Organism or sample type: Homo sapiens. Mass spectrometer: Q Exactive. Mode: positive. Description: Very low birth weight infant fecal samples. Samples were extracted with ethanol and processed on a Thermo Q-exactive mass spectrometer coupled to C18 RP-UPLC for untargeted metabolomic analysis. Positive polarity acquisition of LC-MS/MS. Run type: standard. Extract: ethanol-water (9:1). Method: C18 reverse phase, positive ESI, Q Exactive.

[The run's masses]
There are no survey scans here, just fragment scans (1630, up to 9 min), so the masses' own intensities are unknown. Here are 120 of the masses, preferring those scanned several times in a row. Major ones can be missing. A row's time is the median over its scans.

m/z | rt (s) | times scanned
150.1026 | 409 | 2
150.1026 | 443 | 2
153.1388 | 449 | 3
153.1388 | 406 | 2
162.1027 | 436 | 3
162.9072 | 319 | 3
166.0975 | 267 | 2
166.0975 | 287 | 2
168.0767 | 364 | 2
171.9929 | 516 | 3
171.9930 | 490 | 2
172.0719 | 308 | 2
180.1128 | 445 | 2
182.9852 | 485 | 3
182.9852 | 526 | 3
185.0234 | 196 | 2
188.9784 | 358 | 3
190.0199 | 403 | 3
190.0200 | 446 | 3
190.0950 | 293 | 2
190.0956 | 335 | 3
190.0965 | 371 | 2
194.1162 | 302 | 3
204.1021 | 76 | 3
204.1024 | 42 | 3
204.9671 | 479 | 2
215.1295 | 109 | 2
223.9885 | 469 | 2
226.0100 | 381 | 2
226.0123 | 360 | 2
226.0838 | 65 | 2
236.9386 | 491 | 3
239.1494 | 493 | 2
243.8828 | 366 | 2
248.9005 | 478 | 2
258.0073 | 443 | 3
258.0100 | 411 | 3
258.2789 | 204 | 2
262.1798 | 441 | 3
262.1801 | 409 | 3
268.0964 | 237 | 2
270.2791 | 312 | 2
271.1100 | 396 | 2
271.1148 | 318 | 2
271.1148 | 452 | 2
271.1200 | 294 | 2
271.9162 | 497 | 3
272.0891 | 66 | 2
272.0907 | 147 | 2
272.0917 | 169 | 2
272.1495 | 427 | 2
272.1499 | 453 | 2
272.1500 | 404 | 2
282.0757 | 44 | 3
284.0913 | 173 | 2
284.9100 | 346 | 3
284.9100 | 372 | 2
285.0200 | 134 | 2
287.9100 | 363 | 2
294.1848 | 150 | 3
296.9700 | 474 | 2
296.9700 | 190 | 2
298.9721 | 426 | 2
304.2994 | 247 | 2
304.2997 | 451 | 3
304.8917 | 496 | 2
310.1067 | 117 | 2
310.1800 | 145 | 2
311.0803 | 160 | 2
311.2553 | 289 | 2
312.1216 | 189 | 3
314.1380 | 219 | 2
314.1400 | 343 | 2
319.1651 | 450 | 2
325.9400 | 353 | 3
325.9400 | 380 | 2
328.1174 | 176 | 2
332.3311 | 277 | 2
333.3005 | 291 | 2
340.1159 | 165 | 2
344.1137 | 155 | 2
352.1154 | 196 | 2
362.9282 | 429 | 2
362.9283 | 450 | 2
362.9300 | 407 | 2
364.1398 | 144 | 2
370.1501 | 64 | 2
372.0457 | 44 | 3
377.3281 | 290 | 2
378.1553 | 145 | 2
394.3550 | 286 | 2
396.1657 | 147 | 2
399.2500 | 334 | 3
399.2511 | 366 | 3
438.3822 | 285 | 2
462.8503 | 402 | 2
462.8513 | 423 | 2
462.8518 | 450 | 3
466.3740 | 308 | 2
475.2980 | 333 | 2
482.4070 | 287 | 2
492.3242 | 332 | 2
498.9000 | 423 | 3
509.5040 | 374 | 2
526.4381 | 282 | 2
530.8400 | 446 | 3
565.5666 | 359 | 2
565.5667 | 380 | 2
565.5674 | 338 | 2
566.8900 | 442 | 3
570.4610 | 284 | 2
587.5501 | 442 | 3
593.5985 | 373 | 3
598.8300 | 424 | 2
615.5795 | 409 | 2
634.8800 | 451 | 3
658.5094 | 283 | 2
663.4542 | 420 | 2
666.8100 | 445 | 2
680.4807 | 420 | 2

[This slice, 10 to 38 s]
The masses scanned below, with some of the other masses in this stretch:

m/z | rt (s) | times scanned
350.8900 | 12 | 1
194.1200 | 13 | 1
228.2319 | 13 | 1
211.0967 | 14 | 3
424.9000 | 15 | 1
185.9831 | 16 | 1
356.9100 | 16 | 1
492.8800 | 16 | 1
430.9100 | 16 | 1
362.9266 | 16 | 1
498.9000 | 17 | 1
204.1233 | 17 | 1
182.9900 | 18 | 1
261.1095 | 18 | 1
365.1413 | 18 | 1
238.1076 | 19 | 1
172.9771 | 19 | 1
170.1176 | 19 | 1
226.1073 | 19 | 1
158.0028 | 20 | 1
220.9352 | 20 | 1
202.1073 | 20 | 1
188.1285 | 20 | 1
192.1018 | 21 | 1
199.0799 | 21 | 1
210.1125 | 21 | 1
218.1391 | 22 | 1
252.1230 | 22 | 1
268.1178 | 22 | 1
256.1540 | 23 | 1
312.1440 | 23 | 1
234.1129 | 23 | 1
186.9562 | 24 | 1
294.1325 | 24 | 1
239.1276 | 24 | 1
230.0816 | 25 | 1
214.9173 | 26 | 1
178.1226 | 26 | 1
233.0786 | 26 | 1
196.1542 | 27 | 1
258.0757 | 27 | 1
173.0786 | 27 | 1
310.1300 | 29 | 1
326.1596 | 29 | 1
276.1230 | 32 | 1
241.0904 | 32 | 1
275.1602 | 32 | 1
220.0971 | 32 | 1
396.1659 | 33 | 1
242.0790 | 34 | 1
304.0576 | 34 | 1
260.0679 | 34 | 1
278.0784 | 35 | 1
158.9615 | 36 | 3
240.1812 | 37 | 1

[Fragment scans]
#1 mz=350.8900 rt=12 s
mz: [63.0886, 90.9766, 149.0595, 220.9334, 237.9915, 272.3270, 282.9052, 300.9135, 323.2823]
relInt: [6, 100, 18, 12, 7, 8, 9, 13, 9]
Likely inorganic or metal-containing ion. This scan alone may not settle the call.

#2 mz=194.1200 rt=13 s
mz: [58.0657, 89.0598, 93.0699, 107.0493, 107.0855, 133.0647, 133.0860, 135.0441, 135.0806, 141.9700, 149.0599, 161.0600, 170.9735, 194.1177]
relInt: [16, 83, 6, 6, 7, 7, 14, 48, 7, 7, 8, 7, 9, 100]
C11H16NO2+; most likely C11H15NO2 as [M+H]+. No structure assigned.
Peaks:
  58.0657 C3H8N+
  93.0699 C7H9+
  107.0493 C7H7O+ (C4H9NO lost)
  107.0855 C8H11+ (C3H5NO2 lost)
  133.0647 C9H9O+ (C2H7NO lost)
  135.0441 C8H7O2+ (C3H9N lost)
  135.0806 C9H11O+ (C2H5NO lost)
  149.0599 C9H9O2+ (C2H7N lost)
  194.1177 precursor

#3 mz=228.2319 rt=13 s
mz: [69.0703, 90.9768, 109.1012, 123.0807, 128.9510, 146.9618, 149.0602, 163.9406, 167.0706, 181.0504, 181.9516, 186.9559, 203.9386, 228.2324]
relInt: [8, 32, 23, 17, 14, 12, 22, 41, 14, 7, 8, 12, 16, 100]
Tentative composition C14H30NO+. Much of the strong signal is not assigned to this ion.

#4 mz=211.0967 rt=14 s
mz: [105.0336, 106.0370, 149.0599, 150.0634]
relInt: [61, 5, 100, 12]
Tentatively 2-(2-Hydroxyethoxy)ethyl benzoate, O=C(OCCOCCO)c1ccccc1 or a related isomer (C11H14O4, [M+H]+).
Peaks:
  105.0336 C7H5O+
  149.0599 C9H9O2+ (C2H6O2 lost)
Ranked candidates for C11H14O4 [M+H]+:
  2-(2-Hydroxyethoxy)ethyl benzoate, O=C(OCCOCCO)c1ccccc1, p=0.44
  other, p=0.56

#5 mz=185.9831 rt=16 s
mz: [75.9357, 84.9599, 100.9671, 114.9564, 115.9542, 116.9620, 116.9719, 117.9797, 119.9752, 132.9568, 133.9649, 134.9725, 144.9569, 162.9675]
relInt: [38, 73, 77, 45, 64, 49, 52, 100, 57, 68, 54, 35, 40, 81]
Likely inorganic or metal-containing ion.

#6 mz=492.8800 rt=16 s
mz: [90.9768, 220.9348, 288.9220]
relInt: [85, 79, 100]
Likely inorganic or metal-containing ion.

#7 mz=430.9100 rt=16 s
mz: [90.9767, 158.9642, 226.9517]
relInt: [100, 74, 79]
Likely salt cluster ion.

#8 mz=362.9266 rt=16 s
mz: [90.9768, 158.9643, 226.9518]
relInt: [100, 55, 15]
Likely salt cluster ion.

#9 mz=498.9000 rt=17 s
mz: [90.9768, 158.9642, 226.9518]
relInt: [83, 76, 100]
Likely salt cluster ion.

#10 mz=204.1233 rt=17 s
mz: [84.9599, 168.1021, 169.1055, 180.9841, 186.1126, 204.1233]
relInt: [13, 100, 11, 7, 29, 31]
Tentative composition C9H18NO4+. May be an in-source fragment.
Peaks:
  168.1021 C9H14NO2+ (2 H2O lost)
  186.1126 C9H16NO3+ (H2O lost)
  204.1233 precursor

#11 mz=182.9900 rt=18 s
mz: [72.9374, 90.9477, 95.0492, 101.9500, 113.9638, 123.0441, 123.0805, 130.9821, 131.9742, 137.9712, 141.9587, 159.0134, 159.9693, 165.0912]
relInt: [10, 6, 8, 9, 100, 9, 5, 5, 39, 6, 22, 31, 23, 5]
Likely inorganic or metal-containing ion.

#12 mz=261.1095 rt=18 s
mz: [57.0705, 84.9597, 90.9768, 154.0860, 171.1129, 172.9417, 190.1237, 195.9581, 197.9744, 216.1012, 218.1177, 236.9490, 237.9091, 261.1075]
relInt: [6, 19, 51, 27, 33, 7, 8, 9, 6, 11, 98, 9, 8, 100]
Tentative composition C13H18NaO4+. This ion alone may not settle the call.

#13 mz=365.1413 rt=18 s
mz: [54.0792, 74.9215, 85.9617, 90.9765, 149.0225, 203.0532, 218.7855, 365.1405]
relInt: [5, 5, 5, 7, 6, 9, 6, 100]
Tentative composition C13H26NaO10+. This ion alone may not settle the call.

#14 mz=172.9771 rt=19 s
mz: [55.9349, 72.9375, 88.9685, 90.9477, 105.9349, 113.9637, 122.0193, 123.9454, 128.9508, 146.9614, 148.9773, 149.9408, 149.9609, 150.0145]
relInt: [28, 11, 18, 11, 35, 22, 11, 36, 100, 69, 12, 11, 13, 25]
Likely inorganic or metal-containing ion.

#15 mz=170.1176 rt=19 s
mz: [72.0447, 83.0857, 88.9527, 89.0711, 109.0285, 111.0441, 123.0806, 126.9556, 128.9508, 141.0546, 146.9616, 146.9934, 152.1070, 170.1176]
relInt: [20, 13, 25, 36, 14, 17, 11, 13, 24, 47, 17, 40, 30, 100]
Tentative composition C9H16NO2+.

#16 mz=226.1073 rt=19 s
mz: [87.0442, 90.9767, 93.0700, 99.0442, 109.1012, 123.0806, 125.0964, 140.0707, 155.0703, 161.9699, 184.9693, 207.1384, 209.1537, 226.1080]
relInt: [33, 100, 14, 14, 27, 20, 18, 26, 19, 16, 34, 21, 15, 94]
Tentative composition C11H16NO4+. This scan alone may not settle the call.

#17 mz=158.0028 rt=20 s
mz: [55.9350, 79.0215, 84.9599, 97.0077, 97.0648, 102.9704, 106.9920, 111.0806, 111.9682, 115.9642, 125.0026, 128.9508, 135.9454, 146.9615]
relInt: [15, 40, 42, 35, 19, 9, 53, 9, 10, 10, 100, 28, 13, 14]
No confident formula. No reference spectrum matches.

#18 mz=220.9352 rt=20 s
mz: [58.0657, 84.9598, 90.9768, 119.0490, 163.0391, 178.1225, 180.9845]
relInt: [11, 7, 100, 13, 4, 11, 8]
Likely inorganic or metal-containing ion. This scan alone may not settle the call.

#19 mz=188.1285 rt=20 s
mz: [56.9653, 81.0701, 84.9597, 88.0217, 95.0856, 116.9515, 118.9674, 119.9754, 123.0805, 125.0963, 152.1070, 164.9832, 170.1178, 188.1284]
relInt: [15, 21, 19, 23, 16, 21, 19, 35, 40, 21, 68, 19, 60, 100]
C9H18NO3+; most likely C9H17NO3 as [M+H]+. No structure assigned.

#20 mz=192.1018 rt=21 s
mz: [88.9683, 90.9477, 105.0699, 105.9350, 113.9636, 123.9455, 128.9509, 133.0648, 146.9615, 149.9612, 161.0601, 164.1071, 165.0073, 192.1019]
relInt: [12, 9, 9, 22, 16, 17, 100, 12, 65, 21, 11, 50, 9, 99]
The ion is C11H14NO2+. This ion alone may not settle the call. Much of the strong signal is not assigned to this ion.

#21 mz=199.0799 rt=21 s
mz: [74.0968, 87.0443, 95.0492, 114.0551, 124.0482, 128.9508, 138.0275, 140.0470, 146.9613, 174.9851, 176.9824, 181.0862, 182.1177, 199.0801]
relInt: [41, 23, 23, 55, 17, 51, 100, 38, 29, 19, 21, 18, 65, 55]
Tentative composition C5H12N4NaO3+.

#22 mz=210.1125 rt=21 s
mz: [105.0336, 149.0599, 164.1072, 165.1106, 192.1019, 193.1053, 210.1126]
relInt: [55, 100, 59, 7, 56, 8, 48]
[M+H]+ of C11H15NO3; best candidate, uncertain: N,N-bis(2-hydroxyethyl)benzamide, O=C(c1ccccc1)N(CCO)CCO.
Peaks:
  105.0336 C7H5O+
  149.0599 C9H9O2+ (C2H7NO lost)
  164.1072 C10H14NO+ (CH2O2 lost)
  192.1019 C11H14NO2+ (H2O lost)
  210.1126 precursor
Ranked candidates for C11H15NO3 [M+H]+:
  N,N-bis(2-hydroxyethyl)benzamide, O=C(c1ccccc1)N(CCO)CCO, p=0.52
  NCCOC(=O)CCc1ccccc1O, p=0.04
  other, p=0.44

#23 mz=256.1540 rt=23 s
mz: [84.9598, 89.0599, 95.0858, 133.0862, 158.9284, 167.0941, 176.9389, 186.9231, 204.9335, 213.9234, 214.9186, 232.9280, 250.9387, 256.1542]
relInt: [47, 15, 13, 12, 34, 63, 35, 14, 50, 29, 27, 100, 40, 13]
Tentative composition C13H22NO4+. This ion alone may not settle the call. Much of the strong signal is not assigned to this ion.

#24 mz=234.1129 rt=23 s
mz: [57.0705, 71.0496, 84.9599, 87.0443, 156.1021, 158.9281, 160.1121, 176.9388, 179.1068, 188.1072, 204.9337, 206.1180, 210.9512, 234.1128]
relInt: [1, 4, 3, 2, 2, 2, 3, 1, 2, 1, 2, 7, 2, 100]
Tentative composition C13H16NO3+.
Peaks:
  57.0705 C4H9+
  71.0496 C4H7O+
  87.0443 C4H7O2+
  160.1121 C11H14N+ (C2H2O3 lost)
  179.1068 C11H15O2+ (C2HNO lost)
  188.1072 C12H14NO+ (CH2O2 lost)
  206.1180 C12H16NO2+ (CO lost)
  234.1128 precursor

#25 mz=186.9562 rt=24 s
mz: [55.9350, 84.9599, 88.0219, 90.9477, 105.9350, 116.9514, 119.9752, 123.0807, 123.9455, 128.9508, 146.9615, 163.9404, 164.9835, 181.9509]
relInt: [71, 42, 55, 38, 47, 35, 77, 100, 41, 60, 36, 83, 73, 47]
Likely inorganic or metal-containing ion.

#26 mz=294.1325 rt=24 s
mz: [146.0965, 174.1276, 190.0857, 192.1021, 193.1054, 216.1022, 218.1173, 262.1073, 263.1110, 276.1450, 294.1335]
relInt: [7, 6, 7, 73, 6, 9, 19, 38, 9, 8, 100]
Mass differences fit CH4O to 262.1073. Fragments with one fitting formula: 174.1276 C12H16N+, 146.0965 C10H12N+. Candidate ion formulas, none certain: C15H20NO5+ 0.28. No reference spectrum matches.

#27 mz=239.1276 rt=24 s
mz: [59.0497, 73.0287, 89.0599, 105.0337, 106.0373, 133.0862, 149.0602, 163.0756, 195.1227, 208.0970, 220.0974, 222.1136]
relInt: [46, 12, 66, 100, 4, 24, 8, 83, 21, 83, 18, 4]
C13H19O4+; most likely C13H18O4 as [M+H]+. No structure assigned. This scan alone may not settle the call.
Peaks:
  59.0497 C3H7O+
  73.0287 C3H5O2+
  89.0599 C4H9O2+
  105.0337 C7H5O+
  133.0862 C6H13O3+
  149.0602 C9H9O2+ (C4H10O2 lost)
  163.0756 C10H11O2+ (C3H8O2 lost)

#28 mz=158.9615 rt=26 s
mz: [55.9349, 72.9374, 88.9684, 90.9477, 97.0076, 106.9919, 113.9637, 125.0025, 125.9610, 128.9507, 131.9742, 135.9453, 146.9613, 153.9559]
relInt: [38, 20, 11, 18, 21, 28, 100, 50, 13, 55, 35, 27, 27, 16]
Likely salt cluster ion.

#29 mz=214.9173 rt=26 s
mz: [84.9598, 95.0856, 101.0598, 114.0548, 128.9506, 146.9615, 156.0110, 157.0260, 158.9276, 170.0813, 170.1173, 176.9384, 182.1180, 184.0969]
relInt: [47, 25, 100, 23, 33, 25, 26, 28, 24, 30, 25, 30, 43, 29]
Likely inorganic or metal-containing ion. This scan alone may not settle the call.

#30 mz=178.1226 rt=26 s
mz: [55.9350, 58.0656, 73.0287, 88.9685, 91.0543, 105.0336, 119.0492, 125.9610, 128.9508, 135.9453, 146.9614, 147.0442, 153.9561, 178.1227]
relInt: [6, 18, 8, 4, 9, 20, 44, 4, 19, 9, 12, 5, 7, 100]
Tentatively trimethyl(phenacyl)azanium, C[N+](C)(C)CC(=O)c1ccccc1 or a related isomer (C11H16NO, [M]+).
Peaks:
  58.0656 C3H8N+
  91.0543 C7H7+ (C4H9NO lost)
  105.0336 C7H5O+ (C4H11N lost)
  119.0492 C8H7O+ (C3H9N lost)
  178.1227 precursor
Ranked candidates for C11H16NO [M]+:
  trimethyl(phenacyl)azanium, C[N+](C)(C)CC(=O)c1ccccc1, p=0.26
  other, p=0.74

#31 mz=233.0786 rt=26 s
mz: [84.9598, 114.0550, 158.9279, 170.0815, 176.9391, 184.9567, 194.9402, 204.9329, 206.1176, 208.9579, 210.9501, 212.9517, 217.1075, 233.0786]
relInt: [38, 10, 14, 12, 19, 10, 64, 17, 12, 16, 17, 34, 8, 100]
Likely inorganic or metal-containing ion. This scan alone may not settle the call.

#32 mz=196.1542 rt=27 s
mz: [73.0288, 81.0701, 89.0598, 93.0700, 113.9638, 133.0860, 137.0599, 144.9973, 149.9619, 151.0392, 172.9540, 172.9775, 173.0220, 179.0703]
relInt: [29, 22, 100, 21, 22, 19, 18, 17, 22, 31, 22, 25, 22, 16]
C8H22NO4+; most likely C8H18O4 as [M+NH4]+. No structure assigned.

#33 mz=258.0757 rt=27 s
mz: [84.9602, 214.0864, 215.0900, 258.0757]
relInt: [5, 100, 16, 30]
Tentative composition C14H12NO4+.
Peaks:
  214.0864 C13H12NO2+ (CO2 lost)
  258.0757 precursor

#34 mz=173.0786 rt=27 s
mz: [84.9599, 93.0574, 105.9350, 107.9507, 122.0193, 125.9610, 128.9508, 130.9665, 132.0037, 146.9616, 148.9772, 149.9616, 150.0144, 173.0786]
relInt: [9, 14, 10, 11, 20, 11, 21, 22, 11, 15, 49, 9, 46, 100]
Tentative composition C6H14NaO4+. This scan alone may not settle the call. Much of the strong signal is not assigned to this ion.

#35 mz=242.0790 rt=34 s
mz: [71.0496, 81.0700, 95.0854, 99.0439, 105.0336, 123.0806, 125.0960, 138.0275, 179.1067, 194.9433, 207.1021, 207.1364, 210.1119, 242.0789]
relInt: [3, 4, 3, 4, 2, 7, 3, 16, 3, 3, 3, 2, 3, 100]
C12H13NNaO3+; most likely C12H13NO3 as [M+Na]+. No structure assigned. This scan alone may not settle the call.
Peaks:
  71.0496 C4H7O+
  81.0700 C6H9+
  95.0854 C7H11+
  99.0439 C5H7O2+
  105.0336 C7H5O+
  123.0806 C8H11O+
  242.0789 precursor

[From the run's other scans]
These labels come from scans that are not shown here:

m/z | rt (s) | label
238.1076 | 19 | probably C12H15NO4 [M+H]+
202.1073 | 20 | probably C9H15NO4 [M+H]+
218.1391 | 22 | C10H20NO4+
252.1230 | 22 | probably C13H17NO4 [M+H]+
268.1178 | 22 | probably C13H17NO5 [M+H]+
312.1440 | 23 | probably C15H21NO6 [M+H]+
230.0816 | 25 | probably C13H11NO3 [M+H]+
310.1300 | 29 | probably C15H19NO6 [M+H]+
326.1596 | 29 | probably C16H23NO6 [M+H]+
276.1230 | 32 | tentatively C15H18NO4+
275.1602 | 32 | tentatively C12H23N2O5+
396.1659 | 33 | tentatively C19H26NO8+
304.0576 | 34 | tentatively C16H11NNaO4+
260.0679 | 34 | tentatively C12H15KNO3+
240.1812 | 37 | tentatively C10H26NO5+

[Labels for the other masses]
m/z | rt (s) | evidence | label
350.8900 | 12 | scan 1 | probably an inorganic or metal-containing ion
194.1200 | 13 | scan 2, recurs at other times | probably C11H15NO2 [M+H]+ (perhaps background, or a peak's tail)
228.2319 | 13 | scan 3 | tentatively C14H30NO+ (the spectrum may be mixed)
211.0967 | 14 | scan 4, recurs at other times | tentatively 2-(2-Hydroxyethoxy)ethyl benzoate or an isomer, C11H14O4 [M+H]+, usually a lab contaminant (perhaps background, or a peak's tail)
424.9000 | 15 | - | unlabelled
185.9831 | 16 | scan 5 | probably an inorganic or metal-containing ion
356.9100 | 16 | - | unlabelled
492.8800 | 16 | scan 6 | probably an inorganic or metal-containing ion
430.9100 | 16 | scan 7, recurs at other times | probably a salt cluster ion (perhaps background, or a peak's tail)
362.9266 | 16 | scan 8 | probably a salt cluster ion
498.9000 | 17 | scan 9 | probably a salt cluster ion
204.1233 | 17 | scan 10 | tentatively C9H18NO4+
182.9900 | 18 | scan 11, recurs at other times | probably an inorganic or metal-containing ion (perhaps background, or a peak's tail)
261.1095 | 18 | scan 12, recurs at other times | tentatively C13H18NaO4+ (perhaps background, or a peak's tail)
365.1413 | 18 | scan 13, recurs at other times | tentatively C13H26NaO10+ (perhaps background, or a peak's tail)
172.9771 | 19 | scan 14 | probably an inorganic or metal-containing ion
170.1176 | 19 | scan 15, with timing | probably [M+H-H2O]+ of the molecule that gives 188.1285 (C9H17NO3)
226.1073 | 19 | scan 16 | tentatively C11H16NO4+
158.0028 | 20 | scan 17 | unlabelled
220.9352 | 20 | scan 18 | probably an inorganic or metal-containing ion
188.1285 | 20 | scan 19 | probably C9H17NO3 [M+H]+
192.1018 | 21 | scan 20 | probably C11H14NO2+ (the spectrum may be mixed)
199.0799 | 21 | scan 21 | tentatively C5H12N4NaO3+
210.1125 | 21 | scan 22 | tentatively N,N-bis(2-hydroxyethyl)benzamide, C11H15NO3 [M+H]+, usually a lab contaminant
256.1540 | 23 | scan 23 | tentatively C13H22NO4+ (the spectrum may be mixed)
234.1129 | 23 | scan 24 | tentatively C13H16NO3+
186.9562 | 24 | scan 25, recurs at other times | probably an inorganic or metal-containing ion (perhaps background, or a peak's tail)
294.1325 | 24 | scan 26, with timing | probably [M+H-H2O]+ of the molecule that gives 312.1440 (C15H21NO6)
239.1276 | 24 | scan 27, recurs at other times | probably C13H18O4 [M+H]+ (perhaps background, or a peak's tail)
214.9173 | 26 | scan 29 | probably an inorganic or metal-containing ion
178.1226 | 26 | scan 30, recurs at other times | tentatively trimethyl(phenacyl)azanium or an isomer, C11H16NO [M]+ (perhaps background, or a peak's tail)
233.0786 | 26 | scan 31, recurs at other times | probably an inorganic or metal-containing ion (perhaps background, or a peak's tail)
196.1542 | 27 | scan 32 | probably C8H18O4 [M+NH4]+
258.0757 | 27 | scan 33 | tentatively C14H12NO4+
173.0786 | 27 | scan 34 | tentatively C6H14NaO4+ (the spectrum may be mixed)
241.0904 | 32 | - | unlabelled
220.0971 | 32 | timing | probably [M+H]+ of the molecule that gives 242.0790 (C12H13NO3)
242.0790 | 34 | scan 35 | probably C12H13NO3 [M+Na]+
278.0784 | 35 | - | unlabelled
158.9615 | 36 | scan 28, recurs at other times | probably a salt cluster ion (perhaps background, or a peak's tail)

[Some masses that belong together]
- At 20 s, 2 masses probably come from one molecule, C9H17NO3: 188.1285 [M+H]+ and 170.1176 [M+H-H2O]+.
- At 23 s, 2 masses probably come from one molecule, C15H21NO6: 312.1440 [M+H]+ and 294.1325 [M+H-H2O]+.
- At 34 s, 2 masses probably come from one molecule, C12H13NO3: 242.0790 [M+Na]+ and 220.0971 [M+H]+.